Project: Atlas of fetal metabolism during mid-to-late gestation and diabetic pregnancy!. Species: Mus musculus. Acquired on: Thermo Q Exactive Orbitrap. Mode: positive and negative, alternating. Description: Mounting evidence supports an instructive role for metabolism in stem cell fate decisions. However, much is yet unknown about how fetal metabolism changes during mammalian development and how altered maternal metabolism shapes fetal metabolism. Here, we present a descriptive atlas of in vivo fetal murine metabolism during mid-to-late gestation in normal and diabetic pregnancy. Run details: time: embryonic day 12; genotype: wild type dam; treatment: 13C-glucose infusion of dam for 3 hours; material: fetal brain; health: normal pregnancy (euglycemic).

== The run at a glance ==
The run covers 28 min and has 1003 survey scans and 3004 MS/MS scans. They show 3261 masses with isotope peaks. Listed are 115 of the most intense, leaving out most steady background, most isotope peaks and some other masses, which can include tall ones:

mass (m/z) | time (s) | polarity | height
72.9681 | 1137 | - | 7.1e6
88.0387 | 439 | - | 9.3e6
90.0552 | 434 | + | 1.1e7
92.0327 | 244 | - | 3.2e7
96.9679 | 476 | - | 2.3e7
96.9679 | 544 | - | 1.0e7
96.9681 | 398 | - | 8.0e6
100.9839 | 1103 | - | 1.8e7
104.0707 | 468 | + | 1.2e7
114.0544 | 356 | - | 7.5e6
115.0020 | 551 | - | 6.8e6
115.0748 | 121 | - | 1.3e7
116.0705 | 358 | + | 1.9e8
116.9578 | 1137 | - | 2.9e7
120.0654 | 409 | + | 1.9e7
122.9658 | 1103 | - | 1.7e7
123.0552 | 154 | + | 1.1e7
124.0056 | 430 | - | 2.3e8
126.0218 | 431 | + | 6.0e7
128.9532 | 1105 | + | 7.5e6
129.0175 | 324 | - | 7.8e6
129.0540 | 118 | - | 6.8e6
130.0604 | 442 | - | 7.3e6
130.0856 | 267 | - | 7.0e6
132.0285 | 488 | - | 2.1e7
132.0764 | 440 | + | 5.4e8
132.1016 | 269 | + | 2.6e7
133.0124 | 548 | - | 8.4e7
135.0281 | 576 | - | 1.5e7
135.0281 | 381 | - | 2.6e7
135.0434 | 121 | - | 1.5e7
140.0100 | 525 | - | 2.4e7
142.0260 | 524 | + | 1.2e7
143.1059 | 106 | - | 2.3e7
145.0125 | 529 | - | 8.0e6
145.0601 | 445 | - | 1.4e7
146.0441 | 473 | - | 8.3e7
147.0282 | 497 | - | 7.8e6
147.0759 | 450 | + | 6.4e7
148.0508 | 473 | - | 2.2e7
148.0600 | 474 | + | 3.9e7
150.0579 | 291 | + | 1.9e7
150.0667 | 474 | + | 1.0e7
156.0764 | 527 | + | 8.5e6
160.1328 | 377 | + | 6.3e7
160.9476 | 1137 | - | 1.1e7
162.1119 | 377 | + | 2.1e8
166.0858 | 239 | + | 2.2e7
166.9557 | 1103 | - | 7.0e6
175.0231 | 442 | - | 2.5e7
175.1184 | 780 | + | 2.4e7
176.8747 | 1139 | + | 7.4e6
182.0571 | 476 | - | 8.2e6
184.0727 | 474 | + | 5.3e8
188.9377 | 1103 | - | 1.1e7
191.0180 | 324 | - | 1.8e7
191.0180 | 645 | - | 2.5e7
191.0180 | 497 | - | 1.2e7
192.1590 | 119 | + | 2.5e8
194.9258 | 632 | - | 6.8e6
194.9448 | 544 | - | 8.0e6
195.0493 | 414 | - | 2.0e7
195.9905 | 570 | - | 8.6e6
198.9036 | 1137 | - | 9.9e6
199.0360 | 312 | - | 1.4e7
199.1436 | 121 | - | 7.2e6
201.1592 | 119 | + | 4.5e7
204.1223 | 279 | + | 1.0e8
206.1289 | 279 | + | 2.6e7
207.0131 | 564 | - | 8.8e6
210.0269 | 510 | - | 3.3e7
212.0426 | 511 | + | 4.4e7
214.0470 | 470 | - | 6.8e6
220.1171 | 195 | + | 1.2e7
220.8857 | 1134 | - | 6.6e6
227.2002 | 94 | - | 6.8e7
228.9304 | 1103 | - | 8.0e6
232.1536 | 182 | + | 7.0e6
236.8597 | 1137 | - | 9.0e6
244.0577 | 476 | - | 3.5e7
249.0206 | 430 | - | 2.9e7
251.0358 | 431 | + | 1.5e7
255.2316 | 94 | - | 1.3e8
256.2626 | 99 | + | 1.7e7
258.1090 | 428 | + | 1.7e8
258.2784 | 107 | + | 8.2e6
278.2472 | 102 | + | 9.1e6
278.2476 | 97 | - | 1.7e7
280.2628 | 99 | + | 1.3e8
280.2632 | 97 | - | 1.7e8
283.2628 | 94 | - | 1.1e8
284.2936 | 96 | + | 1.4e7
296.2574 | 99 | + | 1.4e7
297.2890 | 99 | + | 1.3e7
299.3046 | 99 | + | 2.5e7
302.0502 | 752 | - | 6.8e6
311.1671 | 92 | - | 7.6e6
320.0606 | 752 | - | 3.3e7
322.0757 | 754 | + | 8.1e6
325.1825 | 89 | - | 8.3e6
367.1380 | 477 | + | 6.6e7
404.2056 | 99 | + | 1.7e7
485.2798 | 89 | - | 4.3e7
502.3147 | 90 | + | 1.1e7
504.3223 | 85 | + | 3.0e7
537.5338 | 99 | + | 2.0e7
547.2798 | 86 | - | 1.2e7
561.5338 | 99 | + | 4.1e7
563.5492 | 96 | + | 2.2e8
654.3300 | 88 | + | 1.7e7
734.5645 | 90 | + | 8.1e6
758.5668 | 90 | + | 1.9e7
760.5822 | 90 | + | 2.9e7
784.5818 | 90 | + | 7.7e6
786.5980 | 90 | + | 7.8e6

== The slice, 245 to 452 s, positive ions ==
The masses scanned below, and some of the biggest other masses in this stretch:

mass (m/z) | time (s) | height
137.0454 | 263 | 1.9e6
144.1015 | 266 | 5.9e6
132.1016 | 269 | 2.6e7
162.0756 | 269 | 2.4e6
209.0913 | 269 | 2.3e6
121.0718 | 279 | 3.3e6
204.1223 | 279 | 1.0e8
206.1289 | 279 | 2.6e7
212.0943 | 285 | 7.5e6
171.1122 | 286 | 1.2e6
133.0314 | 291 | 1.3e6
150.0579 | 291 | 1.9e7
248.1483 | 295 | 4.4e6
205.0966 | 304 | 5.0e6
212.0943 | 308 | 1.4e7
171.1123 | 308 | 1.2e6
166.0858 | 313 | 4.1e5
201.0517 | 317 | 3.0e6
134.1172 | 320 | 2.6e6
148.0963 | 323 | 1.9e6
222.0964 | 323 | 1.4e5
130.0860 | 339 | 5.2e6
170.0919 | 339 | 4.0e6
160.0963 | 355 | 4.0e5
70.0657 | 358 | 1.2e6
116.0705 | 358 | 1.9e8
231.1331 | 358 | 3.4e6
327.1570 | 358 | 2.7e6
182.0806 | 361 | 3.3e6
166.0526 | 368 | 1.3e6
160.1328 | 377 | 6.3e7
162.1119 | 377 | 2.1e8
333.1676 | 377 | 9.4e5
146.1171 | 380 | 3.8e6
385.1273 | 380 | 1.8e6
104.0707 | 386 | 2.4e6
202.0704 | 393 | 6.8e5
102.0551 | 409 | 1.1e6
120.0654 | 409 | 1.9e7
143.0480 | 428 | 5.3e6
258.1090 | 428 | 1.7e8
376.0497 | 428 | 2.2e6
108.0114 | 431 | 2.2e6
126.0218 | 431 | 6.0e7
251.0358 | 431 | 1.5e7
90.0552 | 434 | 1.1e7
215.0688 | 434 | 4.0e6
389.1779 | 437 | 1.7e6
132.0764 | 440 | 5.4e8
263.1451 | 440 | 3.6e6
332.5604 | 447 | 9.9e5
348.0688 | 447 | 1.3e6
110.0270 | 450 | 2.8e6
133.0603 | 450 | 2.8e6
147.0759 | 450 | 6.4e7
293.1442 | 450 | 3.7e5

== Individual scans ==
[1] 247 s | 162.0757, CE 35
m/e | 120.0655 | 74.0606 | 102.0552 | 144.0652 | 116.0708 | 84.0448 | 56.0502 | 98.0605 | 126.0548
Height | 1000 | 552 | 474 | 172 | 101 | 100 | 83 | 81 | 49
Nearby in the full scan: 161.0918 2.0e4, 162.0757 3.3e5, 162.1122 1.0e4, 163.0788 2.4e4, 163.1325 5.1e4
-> Likely formula C6H11NO4 ([M+H]+, ion C6H12NO4+). Class: Carboxylic acids and derivatives.
Peaks:
- 144.0652: C6H10NO3+
- 126.0548: C6H8NO2+
- 120.0655: C4H10NO3+
- 116.0708: C5H10NO2+
- 102.0552: C4H8NO2+
- 98.0605: C5H8NO+
- 84.0448: C4H6NO+
- 74.0606: C3H8NO+
- 56.0502: C3H6N+
Structure candidates for C6H11NO4 [M+H]+, most likely first:
- 35% N-acetyl-threonine, CC(=O)NC(C(=O)O)C(C)O
- 65% not listed

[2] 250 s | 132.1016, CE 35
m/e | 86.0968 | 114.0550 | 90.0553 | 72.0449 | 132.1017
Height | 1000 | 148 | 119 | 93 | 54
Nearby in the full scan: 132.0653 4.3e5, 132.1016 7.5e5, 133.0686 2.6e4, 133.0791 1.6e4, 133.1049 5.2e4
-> Likely formula C6H13NO2 ([M+H]+, ion C6H14NO2+). Class: Carboxylic acids and derivatives.
Peaks:
- 132.1017: C6H14NO2+ (precursor)
- 90.0553: C3H8NO2+
- 86.0968: C5H12N+
- 72.0449: C3H6NO+
Structure candidates for C6H13NO2 [M+H]+, most likely first:
- 27% Leucine, CC(C)CC(N)C(=O)O
- 6% Isoleucine, CCC(C)C(N)C(=O)O
- 67% not listed

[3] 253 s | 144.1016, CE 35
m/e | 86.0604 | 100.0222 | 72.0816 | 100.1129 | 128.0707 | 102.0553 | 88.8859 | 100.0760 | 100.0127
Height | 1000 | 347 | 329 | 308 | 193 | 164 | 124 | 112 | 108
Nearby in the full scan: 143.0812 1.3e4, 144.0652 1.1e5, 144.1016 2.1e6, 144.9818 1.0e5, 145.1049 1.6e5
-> Composition C7H14NO2+; not identified further.
Peaks:
- 128.0707: C6H10NO2+
- 102.0553: C4H8NO2+
- 100.1129: C6H14N+
- 100.0760: C5H10NO+
- 86.0604: C4H8NO+
- 72.0816: C4H10N+

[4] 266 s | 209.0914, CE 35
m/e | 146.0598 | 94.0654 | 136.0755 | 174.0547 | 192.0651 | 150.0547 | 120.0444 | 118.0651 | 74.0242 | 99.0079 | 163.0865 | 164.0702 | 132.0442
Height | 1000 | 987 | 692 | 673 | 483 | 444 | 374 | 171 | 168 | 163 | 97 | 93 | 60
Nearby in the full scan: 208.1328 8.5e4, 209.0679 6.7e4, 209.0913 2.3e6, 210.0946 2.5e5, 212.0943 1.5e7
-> Putatively Kynurenine (C10H12N2O3, [M+H]+): Nc1ccccc1C(=O)CC(N)C(=O)O. (Organooxygen compounds).
Peaks:
- 192.0651: C10H10NO3+
- 174.0547: C10H8NO2+
- 164.0702: C9H10NO2+
- 163.0865: C9H11N2O+
- 150.0547: C8H8NO2+
- 146.0598: C9H8NO+
- 136.0755: C8H10NO+ from *CC(=O)c1ccccc1N
- 132.0442: C8H6NO+
- 120.0444: C7H6NO+ from *C(=O)c1ccccc1N
- 118.0651: C8H8N+
- 99.0079: C4H3O3+
- 94.0654: C6H8N+ from *c1ccccc1N
- 74.0242: C2H4NO2+

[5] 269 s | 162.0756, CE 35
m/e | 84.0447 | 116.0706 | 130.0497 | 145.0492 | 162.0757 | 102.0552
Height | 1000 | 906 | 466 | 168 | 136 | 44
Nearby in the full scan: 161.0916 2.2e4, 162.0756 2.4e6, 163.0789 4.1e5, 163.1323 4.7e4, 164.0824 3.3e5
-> Neutral formula C6H11NO4 ([M+H]+); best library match Glutamic acid gamma methyl ester, SMILES COC(=O)CCC(N)C(=O)O.
Peaks:
- 162.0757: C6H12NO4+ (precursor)
- 145.0492: C6H9O4+
- 130.0497: C5H8NO3+
- 116.0706: C5H10NO2+
- 102.0552: C4H8NO2+ from *CCC(N)C(=O)O
- 84.0447: C4H6NO+

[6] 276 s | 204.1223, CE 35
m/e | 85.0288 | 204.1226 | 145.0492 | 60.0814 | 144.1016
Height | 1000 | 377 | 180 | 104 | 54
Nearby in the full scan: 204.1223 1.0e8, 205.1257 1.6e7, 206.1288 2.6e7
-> Composition C9H18NO4+; not identified further. Class: Carboxylic acids and derivatives.
Peaks:
- 204.1226: C9H18NO4+ (precursor)
- 145.0492: C6H9O4+
- 144.1016: C7H14NO2+
- 85.0288: C4H5O2+
- 60.0814: C3H10N+

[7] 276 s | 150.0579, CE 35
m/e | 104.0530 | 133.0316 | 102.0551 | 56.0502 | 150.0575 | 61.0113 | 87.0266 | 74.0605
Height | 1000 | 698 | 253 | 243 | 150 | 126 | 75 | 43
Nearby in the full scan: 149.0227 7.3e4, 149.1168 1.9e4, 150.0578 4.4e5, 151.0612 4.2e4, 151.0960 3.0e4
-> Putatively Methionine (C5H11NO2S, [M+H]+): CSCCC(N)C(=O)O. Belongs to Organic acids and derivatives / Carboxylic acids and derivatives.
Peaks:
- 150.0575: C5H12NO2S+ (precursor)
- 133.0316: C5H9O2S+
- 104.0530: C4H10NS+
- 102.0551: C4H8NO2+
- 87.0266: C4H7S+
- 74.0605: C3H8NO+
- 61.0113: C2H5S+
- 56.0502: C3H6N+

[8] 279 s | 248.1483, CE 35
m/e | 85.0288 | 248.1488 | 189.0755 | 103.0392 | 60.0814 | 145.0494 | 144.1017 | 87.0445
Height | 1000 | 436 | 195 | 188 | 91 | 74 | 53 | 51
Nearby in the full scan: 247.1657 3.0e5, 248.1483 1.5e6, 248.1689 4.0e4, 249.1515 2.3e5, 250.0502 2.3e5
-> Lipid CAR 4:0;O (C11H21NO5, [M+H]+), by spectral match. Compound class: acylcarnitine.
Peaks:
- 248.1488: C11H22NO5+ (precursor)
- 189.0755: C8H13O5+
- 144.1017: C7H14NO2+
- 103.0392: C4H7O3+
- 85.0288: C4H5O2+
- 60.0814: C3H10N+

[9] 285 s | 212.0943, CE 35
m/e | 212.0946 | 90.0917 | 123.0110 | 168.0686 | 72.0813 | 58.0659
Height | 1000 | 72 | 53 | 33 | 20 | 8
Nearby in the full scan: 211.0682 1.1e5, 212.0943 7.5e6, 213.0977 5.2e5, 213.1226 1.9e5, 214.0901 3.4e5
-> Composition C7H18NO4S+; not identified further. Class: Organic sulfonic acids and derivatives.
Peaks:
- 212.0946: C7H18NO4S+ (precursor)
- 168.0686: C5H14NO3S+
- 123.0110: C3H7O3S+
- 90.0917: C4H12NO+
- 72.0813: C4H10N+
- 58.0659: C3H8N+

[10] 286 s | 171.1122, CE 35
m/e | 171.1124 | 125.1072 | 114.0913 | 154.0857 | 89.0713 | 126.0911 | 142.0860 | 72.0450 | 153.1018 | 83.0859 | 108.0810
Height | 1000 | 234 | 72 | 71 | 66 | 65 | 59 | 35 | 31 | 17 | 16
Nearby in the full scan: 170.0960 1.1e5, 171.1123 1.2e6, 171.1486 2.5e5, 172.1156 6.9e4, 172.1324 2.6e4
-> Composition C8H15N2O2+; not identified further.
Peaks:
- 171.1124: C8H15N2O2+ (precursor)
- 154.0857: C8H12NO2+
- 153.1018: C8H13N2O+
- 142.0860: C7H12NO2+
- 126.0911: C7H12NO+
- 125.1072: C7H13N2+
- 114.0913: C6H12NO+
- 108.0810: C7H10N+
- 89.0713: C3H9N2O+
- 83.0859: C6H11+
- 72.0450: C3H6NO+
Structure candidates for C8H14N2O2 [M+H]+, most likely first:
- 10% 1,5-diazecane-2,6-dione, O=C1CCCCNC(=O)CCN1
- 90% not listed

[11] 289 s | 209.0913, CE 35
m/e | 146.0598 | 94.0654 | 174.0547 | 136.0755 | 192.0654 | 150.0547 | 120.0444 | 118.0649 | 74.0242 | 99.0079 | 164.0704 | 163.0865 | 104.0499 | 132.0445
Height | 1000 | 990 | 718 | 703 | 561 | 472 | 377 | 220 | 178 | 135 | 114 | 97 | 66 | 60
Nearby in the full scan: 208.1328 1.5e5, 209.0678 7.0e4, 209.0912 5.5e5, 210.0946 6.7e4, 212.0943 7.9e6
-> Level 2: Kynurenine | C10H12N2O3 | [M+H]+ | Nc1ccccc1C(=O)CC(N)C(=O)O. Class: Organooxygen compounds.
Peaks:
- 192.0654: C10H10NO3+
- 174.0547: C10H8NO2+
- 164.0704: C9H10NO2+
- 163.0865: C9H11N2O+
- 150.0547: C8H8NO2+
- 146.0598: C9H8NO+
- 136.0755: C8H10NO+ from *CC(=O)c1ccccc1N
- 132.0445: C8H6NO+
- 120.0444: C7H6NO+ from *C(=O)c1ccccc1N
- 118.0649: C8H8N+
- 104.0499: C7H6N+
- 99.0079: C4H3O3+
- 94.0654: C6H8N+ from *c1ccccc1N
- 74.0242: C2H4NO2+

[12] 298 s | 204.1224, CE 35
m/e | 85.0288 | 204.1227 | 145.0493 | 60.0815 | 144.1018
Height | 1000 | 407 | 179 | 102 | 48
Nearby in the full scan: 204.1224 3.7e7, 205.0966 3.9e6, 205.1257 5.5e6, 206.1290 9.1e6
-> Composition C9H18NO4+; not identified further. Class: Carboxylic acids and derivatives.
Peaks:
- 204.1227: C9H18NO4+ (precursor)
- 145.0493: C6H9O4+
- 144.1018: C7H14NO2+
- 85.0288: C4H5O2+
- 60.0815: C3H10N+

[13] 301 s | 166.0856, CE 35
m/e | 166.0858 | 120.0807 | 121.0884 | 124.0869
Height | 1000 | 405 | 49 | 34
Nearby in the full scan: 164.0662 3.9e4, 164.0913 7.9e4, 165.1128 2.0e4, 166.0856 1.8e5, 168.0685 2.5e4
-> Phenylalanine, NC(Cc1ccccc1)C(=O)O; C9H11NO2, [M+H]+. No standard was run. Class: Carboxylic acids and derivatives.
Peaks:
- 166.0858: C9H12NO2+ (precursor)
- 121.0884: C8H11N+•
- 120.0807: C8H10N+ phenylalanine immonium
Structure candidates for C9H11NO2 [M+H]+, most likely first:
- 91% Phenylalanine, NC(Cc1ccccc1)C(=O)O
- 9% not listed

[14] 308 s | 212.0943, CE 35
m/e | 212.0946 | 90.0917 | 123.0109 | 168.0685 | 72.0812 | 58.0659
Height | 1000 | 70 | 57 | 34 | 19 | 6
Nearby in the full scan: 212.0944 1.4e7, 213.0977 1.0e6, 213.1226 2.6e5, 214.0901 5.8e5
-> Composition C7H18NO4S+; not identified further. Class: Organic sulfonic acids and derivatives.
Peaks:
- 212.0946: C7H18NO4S+ (precursor)
- 168.0685: C5H14NO3S+
- 123.0109: C3H7O3S+
- 90.0917: C4H12NO+
- 72.0812: C4H10N+
- 58.0659: C3H8N+

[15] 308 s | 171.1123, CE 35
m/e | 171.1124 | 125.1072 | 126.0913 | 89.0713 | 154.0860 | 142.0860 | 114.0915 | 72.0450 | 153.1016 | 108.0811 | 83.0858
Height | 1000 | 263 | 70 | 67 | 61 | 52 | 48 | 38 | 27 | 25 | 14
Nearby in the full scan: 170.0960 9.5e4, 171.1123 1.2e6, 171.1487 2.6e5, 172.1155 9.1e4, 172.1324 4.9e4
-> Composition C8H15N2O2+; not identified further.
Peaks:
- 171.1124: C8H15N2O2+ (precursor)
- 154.0860: C8H12NO2+
- 153.1016: C8H13N2O+
- 142.0860: C7H12NO2+
- 126.0913: C7H12NO+
- 125.1072: C7H13N2+
- 114.0915: C6H12NO+
- 108.0811: C7H10N+
- 89.0713: C3H9N2O+
- 83.0858: C6H11+
- 72.0450: C3H6NO+
Structure candidates for C8H14N2O2 [M+H]+, most likely first:
- 10% 1,5-diazecane-2,6-dione, O=C1CCCCNC(=O)CCN1
- 90% not listed

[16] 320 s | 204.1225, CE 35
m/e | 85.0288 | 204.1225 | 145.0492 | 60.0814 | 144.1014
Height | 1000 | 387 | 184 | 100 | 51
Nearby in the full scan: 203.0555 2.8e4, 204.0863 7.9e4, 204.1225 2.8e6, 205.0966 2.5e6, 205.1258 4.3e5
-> Composition C9H18NO4+; not identified further. Class: Carboxylic acids and derivatives.
Peaks:
- 204.1225: C9H18NO4+ (precursor)
- 145.0492: C6H9O4+
- 144.1014: C7H14NO2+
- 85.0288: C4H5O2+
- 60.0814: C3H10N+

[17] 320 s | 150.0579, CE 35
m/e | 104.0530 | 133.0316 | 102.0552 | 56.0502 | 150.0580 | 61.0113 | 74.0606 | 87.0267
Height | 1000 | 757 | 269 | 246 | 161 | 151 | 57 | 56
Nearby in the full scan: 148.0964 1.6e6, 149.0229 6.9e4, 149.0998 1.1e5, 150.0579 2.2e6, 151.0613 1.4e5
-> Putatively Methionine (C5H11NO2S, [M+H]+): C(CSC)C(N)C(=O)O. Belongs to Carboxylic acids and derivatives.
Peaks:
- 150.0580: C5H12NO2S+ (precursor)
- 133.0316: C5H9O2S+
- 104.0530: C4H10NS+
- 102.0552: C4H8NO2+
- 87.0267: C4H7S+
- 74.0606: C3H8NO+
- 61.0113: C2H5S+
- 56.0502: C3H6N+

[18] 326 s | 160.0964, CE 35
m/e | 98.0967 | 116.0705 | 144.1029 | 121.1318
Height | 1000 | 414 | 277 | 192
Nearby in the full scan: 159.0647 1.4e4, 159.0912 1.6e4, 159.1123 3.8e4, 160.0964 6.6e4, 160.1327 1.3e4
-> Composition C7H14NO3+; not identified further.
Peaks:
- 116.0705: C5H10NO2+
- 98.0967: C6H12N+

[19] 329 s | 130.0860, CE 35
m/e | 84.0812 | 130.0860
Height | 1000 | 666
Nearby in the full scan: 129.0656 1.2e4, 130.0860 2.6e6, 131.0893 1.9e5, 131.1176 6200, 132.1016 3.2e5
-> Composition C6H12NO2+; not identified further.
Peaks:
- 130.0860: C6H12NO2+ (precursor)
- 84.0812: C5H10N+

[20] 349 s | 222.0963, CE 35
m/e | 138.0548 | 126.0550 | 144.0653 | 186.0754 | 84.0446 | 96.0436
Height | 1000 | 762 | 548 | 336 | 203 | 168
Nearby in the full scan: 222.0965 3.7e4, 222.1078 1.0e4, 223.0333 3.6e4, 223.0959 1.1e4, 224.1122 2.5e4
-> Putatively N-acetylglucosamine (C8H15NO6, [M+H]+): CC(=O)NC1C(O)OC(CO)C(O)C1O Ambiguous: N-Acetyl-D-Mannosamine (CC(=O)NC(C=O)C(O)C(O)C(O)CO) fits too. Compound class: Organooxygen compounds.
Peaks:
- 186.0754: C8H12NO4+
- 144.0653: C6H10NO3+
- 138.0548: C7H8NO2+
- 126.0550: C6H8NO2+
- 96.0436: C5H6NO+
- 84.0446: C4H6NO+

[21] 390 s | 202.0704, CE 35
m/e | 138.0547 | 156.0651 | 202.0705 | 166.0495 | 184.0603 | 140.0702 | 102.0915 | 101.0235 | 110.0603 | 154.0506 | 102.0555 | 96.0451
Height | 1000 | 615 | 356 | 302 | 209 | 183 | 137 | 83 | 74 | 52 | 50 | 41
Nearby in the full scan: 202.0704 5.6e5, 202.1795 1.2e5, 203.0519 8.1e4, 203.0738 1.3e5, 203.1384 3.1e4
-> Composition C8H12NO5+; not identified further. Class: Carboxylic acids and derivatives.
Peaks:
- 202.0705: C8H12NO5+ (precursor)
- 184.0603: C8H10NO4+
- 166.0495: C8H8NO3+
- 156.0651: C7H10NO3+
- 154.0506: C7H8NO3+
- 140.0702: C7H10NO2+
- 138.0547: C7H8NO2+
- 110.0603: C6H8NO+
- 102.0915: C5H12NO+
- 102.0555: C4H8NO2+
- 101.0235: C4H5O3+
- 96.0451: C5H6NO+

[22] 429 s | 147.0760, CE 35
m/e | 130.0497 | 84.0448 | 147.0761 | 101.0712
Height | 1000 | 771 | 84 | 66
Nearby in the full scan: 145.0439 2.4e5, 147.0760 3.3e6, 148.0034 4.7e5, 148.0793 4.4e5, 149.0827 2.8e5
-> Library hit: Glutamine; C5H10N2O3; [M+H]+; NC(=O)CCC(N)C(=O)O. Belongs to Carboxylic acids and derivatives.
Peaks:
- 147.0761: C5H11N2O3+ (precursor)
- 130.0497: C5H8NO3+
- 101.0712: C4H9N2O+
- 84.0448: C4H6NO+

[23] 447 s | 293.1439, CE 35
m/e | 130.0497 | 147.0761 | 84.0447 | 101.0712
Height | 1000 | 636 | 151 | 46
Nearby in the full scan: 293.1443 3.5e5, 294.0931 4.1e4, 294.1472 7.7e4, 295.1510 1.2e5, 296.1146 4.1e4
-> This mass peaks at the same time as that of scan 22, and the two masses fit one molecule, C5H10N2O3, as [M+H]+ there and [2M+H]+ here. So this ion is probably C10H21N4O6+.
Peaks:
- 147.0761: C5H11N2O3+
- 130.0497: C5H8NO3+
- 101.0712: C4H9N2O+
- 84.0447: C4H6NO+

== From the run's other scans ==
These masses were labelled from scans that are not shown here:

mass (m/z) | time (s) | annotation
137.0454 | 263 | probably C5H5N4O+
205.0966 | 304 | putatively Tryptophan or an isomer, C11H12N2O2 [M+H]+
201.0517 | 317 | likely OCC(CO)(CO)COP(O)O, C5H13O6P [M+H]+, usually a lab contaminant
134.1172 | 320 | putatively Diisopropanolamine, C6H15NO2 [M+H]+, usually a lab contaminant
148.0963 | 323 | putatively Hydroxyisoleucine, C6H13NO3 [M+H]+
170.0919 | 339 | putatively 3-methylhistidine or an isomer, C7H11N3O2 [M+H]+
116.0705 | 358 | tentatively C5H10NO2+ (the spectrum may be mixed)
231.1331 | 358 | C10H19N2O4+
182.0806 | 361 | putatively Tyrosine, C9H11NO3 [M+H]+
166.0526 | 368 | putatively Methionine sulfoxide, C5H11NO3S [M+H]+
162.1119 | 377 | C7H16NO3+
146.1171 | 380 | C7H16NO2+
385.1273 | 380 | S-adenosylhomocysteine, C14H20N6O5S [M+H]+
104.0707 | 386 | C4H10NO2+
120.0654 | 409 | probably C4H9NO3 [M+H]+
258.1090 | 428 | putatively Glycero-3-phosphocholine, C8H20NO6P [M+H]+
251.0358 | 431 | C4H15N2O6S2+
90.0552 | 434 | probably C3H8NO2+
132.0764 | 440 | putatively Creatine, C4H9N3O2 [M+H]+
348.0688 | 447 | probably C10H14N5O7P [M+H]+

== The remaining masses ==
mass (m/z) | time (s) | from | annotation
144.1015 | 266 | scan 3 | C7H14NO2+
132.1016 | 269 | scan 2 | probably C6H13NO2 [M+H]+
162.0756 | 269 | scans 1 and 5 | putatively Glutamic acid gamma methyl ester, C6H11NO4 [M+H]+
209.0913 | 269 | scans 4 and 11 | putatively Kynurenine, C10H12N2O3 [M+H]+
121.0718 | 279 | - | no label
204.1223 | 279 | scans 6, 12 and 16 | C9H18NO4+
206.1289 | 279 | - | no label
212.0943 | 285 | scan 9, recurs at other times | C7H18NO4S+ (perhaps background, or a peak's tail)
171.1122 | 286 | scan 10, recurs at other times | C8H15N2O2+ (perhaps background, or a peak's tail)
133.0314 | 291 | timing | probably [M+H-NH3]+ of the molecule that gives 150.0579 (putatively Methionine)
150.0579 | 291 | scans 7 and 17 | putatively Methionine, C5H11NO2S [M+H]+
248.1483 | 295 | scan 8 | putatively CAR 4:0;O, C11H21NO5 [M+H]+
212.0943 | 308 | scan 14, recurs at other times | C7H18NO4S+ (perhaps background, or a peak's tail)
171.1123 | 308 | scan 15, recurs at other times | C8H15N2O2+ (perhaps background, or a peak's tail)
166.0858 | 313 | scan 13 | Phenylalanine, C9H11NO2 [M+H]+
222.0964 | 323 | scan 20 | putatively N-acetylglucosamine or an isomer, C8H15NO6 [M+H]+
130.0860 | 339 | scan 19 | C6H12NO2+
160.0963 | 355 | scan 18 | C7H14NO3+
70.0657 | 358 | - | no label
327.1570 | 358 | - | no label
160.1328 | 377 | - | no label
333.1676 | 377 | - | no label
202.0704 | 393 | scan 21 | C8H12NO5+
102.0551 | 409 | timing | probably [M+H-H2O]+ of the molecule that gives 120.0654 (C4H9NO3)
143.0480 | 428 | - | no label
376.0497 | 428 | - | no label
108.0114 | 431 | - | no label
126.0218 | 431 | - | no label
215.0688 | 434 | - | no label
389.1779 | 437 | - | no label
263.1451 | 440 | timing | probably [2M+H]+ of the molecule that gives 132.0764 (putatively Creatine)
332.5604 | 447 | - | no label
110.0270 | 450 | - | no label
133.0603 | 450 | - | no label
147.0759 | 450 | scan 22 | putatively Glutamine, C5H10N2O3 [M+H]+
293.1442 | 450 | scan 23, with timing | probably [2M+H]+ of the molecule that gives 147.0759 (putatively Glutamine)

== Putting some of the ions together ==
- At 291 s, 2 masses probably come from one molecule, putatively Methionine (C5H11NO2S): 150.0579 [M+H]+ and 133.0314 [M+H-NH3]+.
- At 409 s, 2 masses probably come from one molecule, C4H9NO3: 120.0654 [M+H]+ and 102.0551 [M+H-H2O]+.
- At 440 s, 2 masses probably come from one molecule, putatively Creatine (C4H9N3O2): 132.0764 [M+H]+ and 263.1451 [2M+H]+.
- At 450 s, 2 masses probably come from one molecule, putatively Glutamine (C5H10N2O3): 147.0759 [M+H]+ and 293.1442 [2M+H]+.